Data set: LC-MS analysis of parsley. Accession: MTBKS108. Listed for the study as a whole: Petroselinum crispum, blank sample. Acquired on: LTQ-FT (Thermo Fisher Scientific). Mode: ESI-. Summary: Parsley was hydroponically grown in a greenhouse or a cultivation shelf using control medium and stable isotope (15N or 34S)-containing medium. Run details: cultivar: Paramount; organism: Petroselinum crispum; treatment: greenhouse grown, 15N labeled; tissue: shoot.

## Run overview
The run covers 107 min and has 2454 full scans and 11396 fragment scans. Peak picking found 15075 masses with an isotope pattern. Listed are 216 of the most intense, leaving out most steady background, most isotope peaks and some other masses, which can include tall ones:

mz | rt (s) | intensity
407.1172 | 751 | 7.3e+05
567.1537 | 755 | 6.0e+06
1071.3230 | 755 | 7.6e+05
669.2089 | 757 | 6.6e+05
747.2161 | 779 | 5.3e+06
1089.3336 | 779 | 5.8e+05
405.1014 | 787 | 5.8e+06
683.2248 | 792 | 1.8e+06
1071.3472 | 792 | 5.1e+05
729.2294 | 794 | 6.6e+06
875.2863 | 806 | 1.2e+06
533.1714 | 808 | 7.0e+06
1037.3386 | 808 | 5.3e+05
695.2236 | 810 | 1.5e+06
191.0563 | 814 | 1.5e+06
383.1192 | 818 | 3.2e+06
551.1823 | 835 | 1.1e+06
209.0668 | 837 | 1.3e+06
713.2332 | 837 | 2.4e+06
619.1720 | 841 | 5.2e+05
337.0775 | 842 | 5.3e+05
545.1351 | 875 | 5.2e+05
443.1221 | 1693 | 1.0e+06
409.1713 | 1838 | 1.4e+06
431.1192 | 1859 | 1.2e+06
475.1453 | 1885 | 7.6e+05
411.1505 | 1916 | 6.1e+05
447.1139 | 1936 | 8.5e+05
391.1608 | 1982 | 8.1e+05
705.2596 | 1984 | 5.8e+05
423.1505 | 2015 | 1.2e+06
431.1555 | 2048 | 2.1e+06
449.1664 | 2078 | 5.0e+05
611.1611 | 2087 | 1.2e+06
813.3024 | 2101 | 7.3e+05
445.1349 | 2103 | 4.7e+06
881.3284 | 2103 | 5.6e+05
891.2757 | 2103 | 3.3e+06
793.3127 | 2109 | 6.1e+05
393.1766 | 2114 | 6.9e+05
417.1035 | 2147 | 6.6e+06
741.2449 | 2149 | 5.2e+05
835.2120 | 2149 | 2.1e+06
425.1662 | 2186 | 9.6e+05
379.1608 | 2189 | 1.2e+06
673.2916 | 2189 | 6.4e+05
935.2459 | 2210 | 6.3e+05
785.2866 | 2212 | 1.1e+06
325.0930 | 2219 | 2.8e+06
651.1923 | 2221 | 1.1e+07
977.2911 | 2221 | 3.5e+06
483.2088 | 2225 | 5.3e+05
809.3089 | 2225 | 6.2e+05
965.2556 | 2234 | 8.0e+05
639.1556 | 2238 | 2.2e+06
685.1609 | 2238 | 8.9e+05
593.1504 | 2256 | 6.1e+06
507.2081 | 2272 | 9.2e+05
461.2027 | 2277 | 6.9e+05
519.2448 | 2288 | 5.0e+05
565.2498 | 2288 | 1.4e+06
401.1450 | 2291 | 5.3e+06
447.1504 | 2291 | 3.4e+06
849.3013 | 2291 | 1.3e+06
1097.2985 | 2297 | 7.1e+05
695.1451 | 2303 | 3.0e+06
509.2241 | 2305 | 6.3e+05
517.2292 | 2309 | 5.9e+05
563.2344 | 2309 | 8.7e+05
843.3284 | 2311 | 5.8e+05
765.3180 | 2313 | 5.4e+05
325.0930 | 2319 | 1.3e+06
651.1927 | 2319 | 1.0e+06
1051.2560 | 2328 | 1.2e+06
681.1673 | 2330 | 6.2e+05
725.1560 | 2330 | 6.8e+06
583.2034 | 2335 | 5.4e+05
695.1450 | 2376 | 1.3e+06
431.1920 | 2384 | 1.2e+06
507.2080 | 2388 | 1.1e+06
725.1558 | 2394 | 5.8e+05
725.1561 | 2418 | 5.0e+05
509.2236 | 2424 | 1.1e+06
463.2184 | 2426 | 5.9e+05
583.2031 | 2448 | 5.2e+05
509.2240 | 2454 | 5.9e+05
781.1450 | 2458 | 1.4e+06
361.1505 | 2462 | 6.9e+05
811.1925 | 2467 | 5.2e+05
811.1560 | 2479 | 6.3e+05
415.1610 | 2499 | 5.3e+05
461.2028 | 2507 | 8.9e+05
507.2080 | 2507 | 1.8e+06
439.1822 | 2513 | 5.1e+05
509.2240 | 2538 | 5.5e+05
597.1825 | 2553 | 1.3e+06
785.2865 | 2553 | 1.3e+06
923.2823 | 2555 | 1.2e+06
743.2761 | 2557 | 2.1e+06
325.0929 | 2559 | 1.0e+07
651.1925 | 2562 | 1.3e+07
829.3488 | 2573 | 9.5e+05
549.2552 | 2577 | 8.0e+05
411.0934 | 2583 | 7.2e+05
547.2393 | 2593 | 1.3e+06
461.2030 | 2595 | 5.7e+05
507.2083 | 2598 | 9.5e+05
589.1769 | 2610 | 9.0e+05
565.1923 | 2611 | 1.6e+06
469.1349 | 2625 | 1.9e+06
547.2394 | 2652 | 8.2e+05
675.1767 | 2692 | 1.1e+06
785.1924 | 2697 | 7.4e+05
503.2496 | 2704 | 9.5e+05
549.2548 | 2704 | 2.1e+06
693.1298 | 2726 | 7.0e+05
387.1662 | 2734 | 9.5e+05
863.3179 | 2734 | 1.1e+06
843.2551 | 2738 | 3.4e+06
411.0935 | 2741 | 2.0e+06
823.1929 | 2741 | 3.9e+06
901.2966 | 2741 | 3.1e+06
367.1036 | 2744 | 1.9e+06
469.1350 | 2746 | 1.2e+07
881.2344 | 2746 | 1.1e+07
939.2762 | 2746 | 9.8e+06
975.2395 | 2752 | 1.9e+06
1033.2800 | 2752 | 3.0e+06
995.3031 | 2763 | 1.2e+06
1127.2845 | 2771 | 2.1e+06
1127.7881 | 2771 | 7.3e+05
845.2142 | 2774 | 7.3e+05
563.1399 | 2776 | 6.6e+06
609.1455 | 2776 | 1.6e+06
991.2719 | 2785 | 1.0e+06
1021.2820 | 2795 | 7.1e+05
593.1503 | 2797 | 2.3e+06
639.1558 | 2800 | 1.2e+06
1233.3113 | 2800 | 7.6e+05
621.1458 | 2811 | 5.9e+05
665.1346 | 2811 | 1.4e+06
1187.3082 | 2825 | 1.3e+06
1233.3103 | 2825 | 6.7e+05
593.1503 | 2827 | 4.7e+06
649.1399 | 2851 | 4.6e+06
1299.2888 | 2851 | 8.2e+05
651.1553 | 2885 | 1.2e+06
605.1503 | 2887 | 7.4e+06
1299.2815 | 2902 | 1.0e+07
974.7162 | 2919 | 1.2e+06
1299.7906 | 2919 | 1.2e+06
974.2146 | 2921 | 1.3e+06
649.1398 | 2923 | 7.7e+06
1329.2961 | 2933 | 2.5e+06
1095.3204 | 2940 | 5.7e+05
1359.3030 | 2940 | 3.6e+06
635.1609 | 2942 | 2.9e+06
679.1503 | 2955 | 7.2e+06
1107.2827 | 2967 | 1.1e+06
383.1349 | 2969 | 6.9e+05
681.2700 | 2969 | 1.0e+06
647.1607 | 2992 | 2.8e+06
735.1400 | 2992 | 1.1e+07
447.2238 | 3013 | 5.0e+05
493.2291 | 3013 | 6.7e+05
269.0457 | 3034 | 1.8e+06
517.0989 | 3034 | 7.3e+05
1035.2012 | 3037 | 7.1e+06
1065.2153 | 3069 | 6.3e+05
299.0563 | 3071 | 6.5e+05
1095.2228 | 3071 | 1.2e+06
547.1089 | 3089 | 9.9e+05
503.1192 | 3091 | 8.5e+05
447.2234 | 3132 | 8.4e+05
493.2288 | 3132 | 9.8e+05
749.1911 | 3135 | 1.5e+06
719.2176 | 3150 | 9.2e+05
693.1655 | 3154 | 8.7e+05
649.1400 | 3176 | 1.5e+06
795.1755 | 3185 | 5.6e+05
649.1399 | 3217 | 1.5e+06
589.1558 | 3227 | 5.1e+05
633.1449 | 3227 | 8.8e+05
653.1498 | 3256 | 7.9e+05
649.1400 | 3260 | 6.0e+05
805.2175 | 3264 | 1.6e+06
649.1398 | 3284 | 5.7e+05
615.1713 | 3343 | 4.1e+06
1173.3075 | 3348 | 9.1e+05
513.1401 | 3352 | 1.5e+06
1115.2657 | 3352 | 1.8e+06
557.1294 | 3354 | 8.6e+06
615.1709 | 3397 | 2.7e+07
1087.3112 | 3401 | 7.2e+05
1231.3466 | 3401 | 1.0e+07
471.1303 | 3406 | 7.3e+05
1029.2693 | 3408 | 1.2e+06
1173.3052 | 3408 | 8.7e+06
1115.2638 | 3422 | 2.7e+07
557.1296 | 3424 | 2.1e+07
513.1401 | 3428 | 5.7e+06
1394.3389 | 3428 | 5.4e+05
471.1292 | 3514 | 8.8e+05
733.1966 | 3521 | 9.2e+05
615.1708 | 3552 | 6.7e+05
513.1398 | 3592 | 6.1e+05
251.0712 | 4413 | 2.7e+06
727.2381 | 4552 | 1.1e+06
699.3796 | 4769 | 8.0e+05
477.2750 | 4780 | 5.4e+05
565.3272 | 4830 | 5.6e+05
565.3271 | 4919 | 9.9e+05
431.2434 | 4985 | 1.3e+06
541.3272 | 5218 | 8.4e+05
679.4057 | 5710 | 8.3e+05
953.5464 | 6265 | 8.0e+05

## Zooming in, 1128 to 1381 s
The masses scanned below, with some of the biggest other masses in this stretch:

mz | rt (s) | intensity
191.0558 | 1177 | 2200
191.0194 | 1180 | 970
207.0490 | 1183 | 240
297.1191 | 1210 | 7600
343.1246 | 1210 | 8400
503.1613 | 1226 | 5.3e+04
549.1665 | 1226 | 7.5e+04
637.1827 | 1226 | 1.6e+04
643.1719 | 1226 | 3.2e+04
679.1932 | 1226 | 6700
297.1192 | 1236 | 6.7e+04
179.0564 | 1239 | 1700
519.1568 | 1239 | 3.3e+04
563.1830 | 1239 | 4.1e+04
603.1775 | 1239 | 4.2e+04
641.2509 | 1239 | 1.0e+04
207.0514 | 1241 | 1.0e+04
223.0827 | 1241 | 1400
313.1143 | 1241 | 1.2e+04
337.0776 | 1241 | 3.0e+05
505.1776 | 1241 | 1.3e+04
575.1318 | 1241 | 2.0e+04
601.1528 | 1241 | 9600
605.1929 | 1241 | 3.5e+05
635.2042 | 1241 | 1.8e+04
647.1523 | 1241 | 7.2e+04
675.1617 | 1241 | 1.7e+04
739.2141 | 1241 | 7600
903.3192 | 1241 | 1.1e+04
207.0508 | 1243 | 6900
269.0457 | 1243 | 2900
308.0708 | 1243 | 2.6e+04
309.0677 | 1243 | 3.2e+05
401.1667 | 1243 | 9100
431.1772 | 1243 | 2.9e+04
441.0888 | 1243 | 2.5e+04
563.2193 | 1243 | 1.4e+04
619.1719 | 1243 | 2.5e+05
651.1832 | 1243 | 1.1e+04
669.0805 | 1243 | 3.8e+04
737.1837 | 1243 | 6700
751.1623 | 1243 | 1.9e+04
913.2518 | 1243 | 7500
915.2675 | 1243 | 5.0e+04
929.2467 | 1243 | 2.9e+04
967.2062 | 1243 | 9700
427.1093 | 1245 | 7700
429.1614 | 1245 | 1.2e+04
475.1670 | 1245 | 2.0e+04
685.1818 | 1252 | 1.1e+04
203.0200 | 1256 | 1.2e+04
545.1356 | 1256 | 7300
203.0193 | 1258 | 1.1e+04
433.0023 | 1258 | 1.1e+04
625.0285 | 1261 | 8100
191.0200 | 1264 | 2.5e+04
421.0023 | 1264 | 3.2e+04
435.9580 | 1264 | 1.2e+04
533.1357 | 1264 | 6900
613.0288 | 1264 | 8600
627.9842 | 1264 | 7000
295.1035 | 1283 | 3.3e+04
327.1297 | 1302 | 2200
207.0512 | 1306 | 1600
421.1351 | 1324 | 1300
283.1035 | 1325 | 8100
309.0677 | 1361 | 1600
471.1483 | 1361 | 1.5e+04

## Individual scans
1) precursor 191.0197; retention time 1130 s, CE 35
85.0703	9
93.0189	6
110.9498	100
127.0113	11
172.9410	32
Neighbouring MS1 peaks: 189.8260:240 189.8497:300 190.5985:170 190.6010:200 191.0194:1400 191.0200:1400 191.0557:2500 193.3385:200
Tentative composition C6H7O7-. Some main peaks are unassigned, so the spectrum may be mixed. The spectrum may be mixed.

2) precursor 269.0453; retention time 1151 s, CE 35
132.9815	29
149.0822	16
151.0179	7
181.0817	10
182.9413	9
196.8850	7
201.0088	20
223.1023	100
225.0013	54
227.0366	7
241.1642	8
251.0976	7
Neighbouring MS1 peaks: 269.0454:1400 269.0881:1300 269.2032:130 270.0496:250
Tentative composition C15H9O5-. This scan alone may not settle the call. Some main peaks are unassigned, so the spectrum may be mixed. The spectrum may be mixed.

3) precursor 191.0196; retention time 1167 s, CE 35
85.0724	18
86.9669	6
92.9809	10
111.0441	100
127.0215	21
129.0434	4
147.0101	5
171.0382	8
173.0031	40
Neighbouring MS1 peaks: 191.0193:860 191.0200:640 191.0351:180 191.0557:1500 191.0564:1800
Tentative composition C6H7O7-. The spectrum may be mixed.

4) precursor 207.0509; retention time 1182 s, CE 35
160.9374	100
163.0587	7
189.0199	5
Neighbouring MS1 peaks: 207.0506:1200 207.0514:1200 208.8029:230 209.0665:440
Tentative composition C7H11O7-. Another ion of the same compound would help confirm this. Some main peaks are unassigned, so the spectrum may be mixed.

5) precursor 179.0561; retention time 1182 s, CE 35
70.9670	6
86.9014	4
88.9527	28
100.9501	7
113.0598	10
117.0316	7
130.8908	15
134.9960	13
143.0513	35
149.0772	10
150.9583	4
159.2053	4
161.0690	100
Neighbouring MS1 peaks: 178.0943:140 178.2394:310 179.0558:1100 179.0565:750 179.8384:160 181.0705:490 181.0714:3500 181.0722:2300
Tentative composition C6H11O6-. Some main peaks are unassigned, so the spectrum may be mixed.

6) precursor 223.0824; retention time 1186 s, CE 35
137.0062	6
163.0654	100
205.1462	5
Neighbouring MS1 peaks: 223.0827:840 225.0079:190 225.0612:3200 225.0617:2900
Likely formula C8H16O7 ([M-H]-, ion C8H15O7-). Some main peaks are unassigned, so the spectrum may be mixed.

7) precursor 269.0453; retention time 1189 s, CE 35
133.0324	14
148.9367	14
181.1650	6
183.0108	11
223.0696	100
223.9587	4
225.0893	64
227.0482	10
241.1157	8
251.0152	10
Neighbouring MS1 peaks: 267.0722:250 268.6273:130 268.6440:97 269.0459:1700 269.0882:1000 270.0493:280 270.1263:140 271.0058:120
Tentative composition C15H9O5-. This scan alone may not settle the call. Some main peaks are unassigned, so the spectrum may be mixed.

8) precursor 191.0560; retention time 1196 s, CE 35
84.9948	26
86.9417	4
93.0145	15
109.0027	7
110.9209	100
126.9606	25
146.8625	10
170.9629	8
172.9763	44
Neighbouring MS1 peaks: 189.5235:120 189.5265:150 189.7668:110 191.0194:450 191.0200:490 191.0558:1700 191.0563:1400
Tentative composition C7H11O6-. Some main peaks are unassigned, so the spectrum may be mixed. The spectrum may be mixed.

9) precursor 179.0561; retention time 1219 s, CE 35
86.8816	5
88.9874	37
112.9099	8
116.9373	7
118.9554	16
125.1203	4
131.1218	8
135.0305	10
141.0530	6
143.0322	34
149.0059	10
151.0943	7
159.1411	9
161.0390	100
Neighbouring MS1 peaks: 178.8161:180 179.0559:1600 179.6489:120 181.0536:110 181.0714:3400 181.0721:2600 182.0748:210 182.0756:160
Tentative composition C6H11O6-. Some main peaks are unassigned, so the spectrum may be mixed.

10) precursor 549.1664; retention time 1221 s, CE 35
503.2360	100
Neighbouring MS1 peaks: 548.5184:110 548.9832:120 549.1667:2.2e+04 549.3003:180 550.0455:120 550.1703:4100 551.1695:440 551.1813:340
Tentative composition C19H33O18-. This scan alone may not settle the call. Some main peaks are unassigned, so the spectrum may be mixed.

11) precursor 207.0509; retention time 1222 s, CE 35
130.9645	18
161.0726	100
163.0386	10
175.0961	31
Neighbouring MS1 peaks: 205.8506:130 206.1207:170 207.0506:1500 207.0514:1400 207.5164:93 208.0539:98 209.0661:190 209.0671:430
Tentative composition C7H11O7-. Some main peaks are unassigned, so the spectrum may be mixed. The spectrum may be mixed.

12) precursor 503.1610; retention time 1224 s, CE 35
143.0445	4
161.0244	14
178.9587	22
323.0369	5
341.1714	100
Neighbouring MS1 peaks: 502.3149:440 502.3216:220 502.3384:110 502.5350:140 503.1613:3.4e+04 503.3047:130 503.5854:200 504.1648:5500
Tentative composition C18H31O16-. Another ion of the same compound would help confirm this. Some main peaks are unassigned, so the spectrum may be mixed.

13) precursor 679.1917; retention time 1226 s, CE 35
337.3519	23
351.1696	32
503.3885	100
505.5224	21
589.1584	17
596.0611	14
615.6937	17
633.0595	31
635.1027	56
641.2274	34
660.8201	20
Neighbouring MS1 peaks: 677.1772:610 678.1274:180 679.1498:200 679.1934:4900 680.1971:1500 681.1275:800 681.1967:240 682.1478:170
Tentative composition C24H39O22-. This scan alone may not settle the call. Some main peaks are unassigned, so the spectrum may be mixed.

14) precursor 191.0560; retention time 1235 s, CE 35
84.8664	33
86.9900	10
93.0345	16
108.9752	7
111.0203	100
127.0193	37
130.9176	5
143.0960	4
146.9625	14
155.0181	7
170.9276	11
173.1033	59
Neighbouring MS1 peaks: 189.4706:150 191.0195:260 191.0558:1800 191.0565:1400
Tentative composition C7H11O6-. Some main peaks are unassigned, so the spectrum may be mixed.

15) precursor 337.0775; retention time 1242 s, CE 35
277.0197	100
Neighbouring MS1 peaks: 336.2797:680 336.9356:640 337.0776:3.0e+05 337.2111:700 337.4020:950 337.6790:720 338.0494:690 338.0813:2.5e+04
Tentatively ascorbyl glucoside, O=C1OC(C(O)CO)C(O)=C1OC1OC(CO)C(O)C(O)C1O or a related isomer (C12H18O11, [M-H]-). This scan alone may not settle the call.
Fragment ions: m/z 277.0197 C9H9O10- (loss of C3H8O)

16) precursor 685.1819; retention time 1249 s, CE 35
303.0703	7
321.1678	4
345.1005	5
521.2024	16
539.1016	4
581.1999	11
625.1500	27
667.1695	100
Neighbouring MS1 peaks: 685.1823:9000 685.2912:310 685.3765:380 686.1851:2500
Candidate ion formulas, none certain: C29H35FN2O14P- 0.64. The first would be C29H36FN2O14P as [M-H]-. Under C29H35FN2O14P-: assigned ions: 667.1695 C29H33FN2O13P-, 625.1500 C28H31FO13P-, 321.1678 C13H25N2O7-.

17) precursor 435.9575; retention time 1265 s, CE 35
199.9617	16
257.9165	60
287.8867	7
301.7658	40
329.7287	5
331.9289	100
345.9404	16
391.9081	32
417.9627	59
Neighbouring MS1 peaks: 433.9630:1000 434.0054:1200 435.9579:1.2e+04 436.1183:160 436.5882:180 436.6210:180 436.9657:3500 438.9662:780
Reads as inorganic or metal-containing ion.

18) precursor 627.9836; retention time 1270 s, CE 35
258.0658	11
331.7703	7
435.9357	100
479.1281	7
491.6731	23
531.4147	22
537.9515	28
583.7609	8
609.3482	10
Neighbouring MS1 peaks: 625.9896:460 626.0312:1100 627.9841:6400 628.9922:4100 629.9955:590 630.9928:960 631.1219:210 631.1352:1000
Reads as inorganic or metal-containing ion.

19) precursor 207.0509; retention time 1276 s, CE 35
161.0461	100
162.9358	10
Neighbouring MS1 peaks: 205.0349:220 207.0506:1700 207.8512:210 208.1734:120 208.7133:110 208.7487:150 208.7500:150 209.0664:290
Ion formula C7H11O7-; adduct and structure open.
Fragment ions: m/z 161.0461 C6H9O5- (loss of CH2O2)

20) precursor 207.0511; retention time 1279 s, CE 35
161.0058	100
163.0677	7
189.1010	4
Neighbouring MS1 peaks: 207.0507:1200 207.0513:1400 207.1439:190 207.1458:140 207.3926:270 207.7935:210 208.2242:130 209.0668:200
Ion formula C7H11O7-; adduct and structure open. This scan alone may not settle the call. Some main peaks are unassigned, so the spectrum may be mixed. The spectrum may be mixed.

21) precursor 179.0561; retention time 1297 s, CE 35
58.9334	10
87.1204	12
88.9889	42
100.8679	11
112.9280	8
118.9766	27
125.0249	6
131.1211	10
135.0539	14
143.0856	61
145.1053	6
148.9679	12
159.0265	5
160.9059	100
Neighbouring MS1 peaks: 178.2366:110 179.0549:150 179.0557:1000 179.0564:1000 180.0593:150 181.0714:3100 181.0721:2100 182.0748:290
Tentative composition C6H11O6-. Some main peaks are unassigned, so the spectrum may be mixed. The spectrum may be mixed.

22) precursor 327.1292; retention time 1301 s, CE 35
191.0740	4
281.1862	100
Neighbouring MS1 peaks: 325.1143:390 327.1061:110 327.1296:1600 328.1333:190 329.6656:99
Tentative composition C12H23O10-. This scan alone may not settle the call. Some main peaks are unassigned, so the spectrum may be mixed.

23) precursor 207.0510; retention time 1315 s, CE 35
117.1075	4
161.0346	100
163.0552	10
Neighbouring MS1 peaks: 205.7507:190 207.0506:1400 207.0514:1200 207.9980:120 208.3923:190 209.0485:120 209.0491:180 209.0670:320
Ion formula C7H11O7-; adduct and structure open. This scan alone may not settle the call. Some main peaks are unassigned, so the spectrum may be mixed.

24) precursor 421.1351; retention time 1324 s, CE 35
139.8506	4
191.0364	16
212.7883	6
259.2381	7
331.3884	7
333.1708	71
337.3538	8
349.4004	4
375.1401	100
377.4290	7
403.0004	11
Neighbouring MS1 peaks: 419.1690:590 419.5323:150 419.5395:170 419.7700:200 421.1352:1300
Tentative composition C17H25O12-. Another ion of the same compound would help confirm this. Some main peaks are unassigned, so the spectrum may be mixed.

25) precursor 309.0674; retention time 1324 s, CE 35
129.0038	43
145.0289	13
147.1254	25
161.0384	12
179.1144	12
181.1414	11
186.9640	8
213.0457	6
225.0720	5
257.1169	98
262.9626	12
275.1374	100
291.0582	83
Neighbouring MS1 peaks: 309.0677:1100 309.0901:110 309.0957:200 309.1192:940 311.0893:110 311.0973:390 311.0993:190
Precursor loses H2O to 291.0582, C6H12O6 to 129.0038. The spectrum may be mixed.

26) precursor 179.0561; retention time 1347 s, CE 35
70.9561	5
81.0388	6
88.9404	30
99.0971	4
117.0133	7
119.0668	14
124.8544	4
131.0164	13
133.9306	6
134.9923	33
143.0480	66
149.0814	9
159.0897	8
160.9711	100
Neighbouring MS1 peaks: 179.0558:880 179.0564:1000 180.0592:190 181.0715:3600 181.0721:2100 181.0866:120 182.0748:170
Tentative composition C6H11O6-. This scan alone may not settle the call. Some main peaks are unassigned, so the spectrum may be mixed.

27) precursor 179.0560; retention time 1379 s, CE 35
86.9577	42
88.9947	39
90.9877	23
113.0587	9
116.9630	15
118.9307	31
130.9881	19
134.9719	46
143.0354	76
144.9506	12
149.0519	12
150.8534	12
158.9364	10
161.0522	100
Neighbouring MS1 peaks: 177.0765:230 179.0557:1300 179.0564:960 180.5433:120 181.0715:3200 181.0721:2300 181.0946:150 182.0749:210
Tentative composition C6H11O6-. Some main peaks are unassigned, so the spectrum may be mixed.

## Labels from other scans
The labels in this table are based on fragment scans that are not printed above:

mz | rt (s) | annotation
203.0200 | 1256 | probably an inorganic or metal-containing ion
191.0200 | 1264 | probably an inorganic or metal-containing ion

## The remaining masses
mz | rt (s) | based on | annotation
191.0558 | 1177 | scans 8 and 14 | tentatively C7H11O6- (the spectrum may be mixed)
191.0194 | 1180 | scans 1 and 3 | tentatively C6H7O7- (the spectrum may be mixed)
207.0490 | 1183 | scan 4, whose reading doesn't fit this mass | unknown
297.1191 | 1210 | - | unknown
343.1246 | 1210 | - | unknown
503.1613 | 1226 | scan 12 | tentatively C18H31O16- (the spectrum may be mixed)
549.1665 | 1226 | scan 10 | tentatively C19H33O18- (the spectrum may be mixed)
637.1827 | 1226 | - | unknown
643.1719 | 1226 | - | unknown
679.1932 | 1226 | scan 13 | tentatively C24H39O22- (the spectrum may be mixed)
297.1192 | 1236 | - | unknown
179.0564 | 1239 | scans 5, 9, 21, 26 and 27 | tentatively C6H11O6- (the spectrum may be mixed)
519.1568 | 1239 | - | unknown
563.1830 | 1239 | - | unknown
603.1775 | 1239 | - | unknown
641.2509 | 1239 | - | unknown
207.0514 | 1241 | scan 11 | tentatively C7H11O7- (the spectrum may be mixed)
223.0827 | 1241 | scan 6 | probably C8H16O7 [M-H]- (the spectrum may be mixed)
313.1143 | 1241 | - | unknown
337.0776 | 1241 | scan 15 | tentatively ascorbyl glucoside or an isomer, C12H18O11 [M-H]-
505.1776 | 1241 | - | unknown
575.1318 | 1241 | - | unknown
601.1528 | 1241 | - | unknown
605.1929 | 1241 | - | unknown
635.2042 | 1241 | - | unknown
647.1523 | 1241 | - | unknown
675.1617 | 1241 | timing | probably [2M-H]- of the molecule that gives 337.0776 (tentatively ascorbyl glucoside or an isomer)
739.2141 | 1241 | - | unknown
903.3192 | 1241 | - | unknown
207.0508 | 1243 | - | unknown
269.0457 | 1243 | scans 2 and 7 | tentatively C15H9O5- (the spectrum may be mixed)
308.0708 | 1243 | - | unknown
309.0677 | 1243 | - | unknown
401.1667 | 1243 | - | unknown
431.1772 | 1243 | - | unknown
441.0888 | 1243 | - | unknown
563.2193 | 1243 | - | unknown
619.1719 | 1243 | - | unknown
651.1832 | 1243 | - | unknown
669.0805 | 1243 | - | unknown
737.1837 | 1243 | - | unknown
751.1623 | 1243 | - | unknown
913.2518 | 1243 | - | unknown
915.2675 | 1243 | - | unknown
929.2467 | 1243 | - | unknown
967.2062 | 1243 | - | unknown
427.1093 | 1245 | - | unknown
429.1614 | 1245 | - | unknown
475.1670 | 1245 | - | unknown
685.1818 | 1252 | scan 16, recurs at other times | unknown (perhaps background, or a peak's tail)
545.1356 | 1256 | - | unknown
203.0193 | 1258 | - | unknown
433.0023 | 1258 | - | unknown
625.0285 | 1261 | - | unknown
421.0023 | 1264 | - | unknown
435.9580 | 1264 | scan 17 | probably an inorganic or metal-containing ion
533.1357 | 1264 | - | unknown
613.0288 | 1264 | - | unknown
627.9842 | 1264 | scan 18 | probably an inorganic or metal-containing ion
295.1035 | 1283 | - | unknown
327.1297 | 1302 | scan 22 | tentatively C12H23O10- (the spectrum may be mixed)
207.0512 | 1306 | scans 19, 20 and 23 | C7H11O7-
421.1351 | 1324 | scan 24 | tentatively C17H25O12- (the spectrum may be mixed)
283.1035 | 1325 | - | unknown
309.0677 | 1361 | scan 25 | unknown
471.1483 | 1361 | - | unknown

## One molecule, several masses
- At 1241 s, 2 masses probably come from one molecule, tentatively ascorbyl glucoside or an isomer (C12H18O11): 337.0776 [M-H]- and 675.1617 [2M-H]-.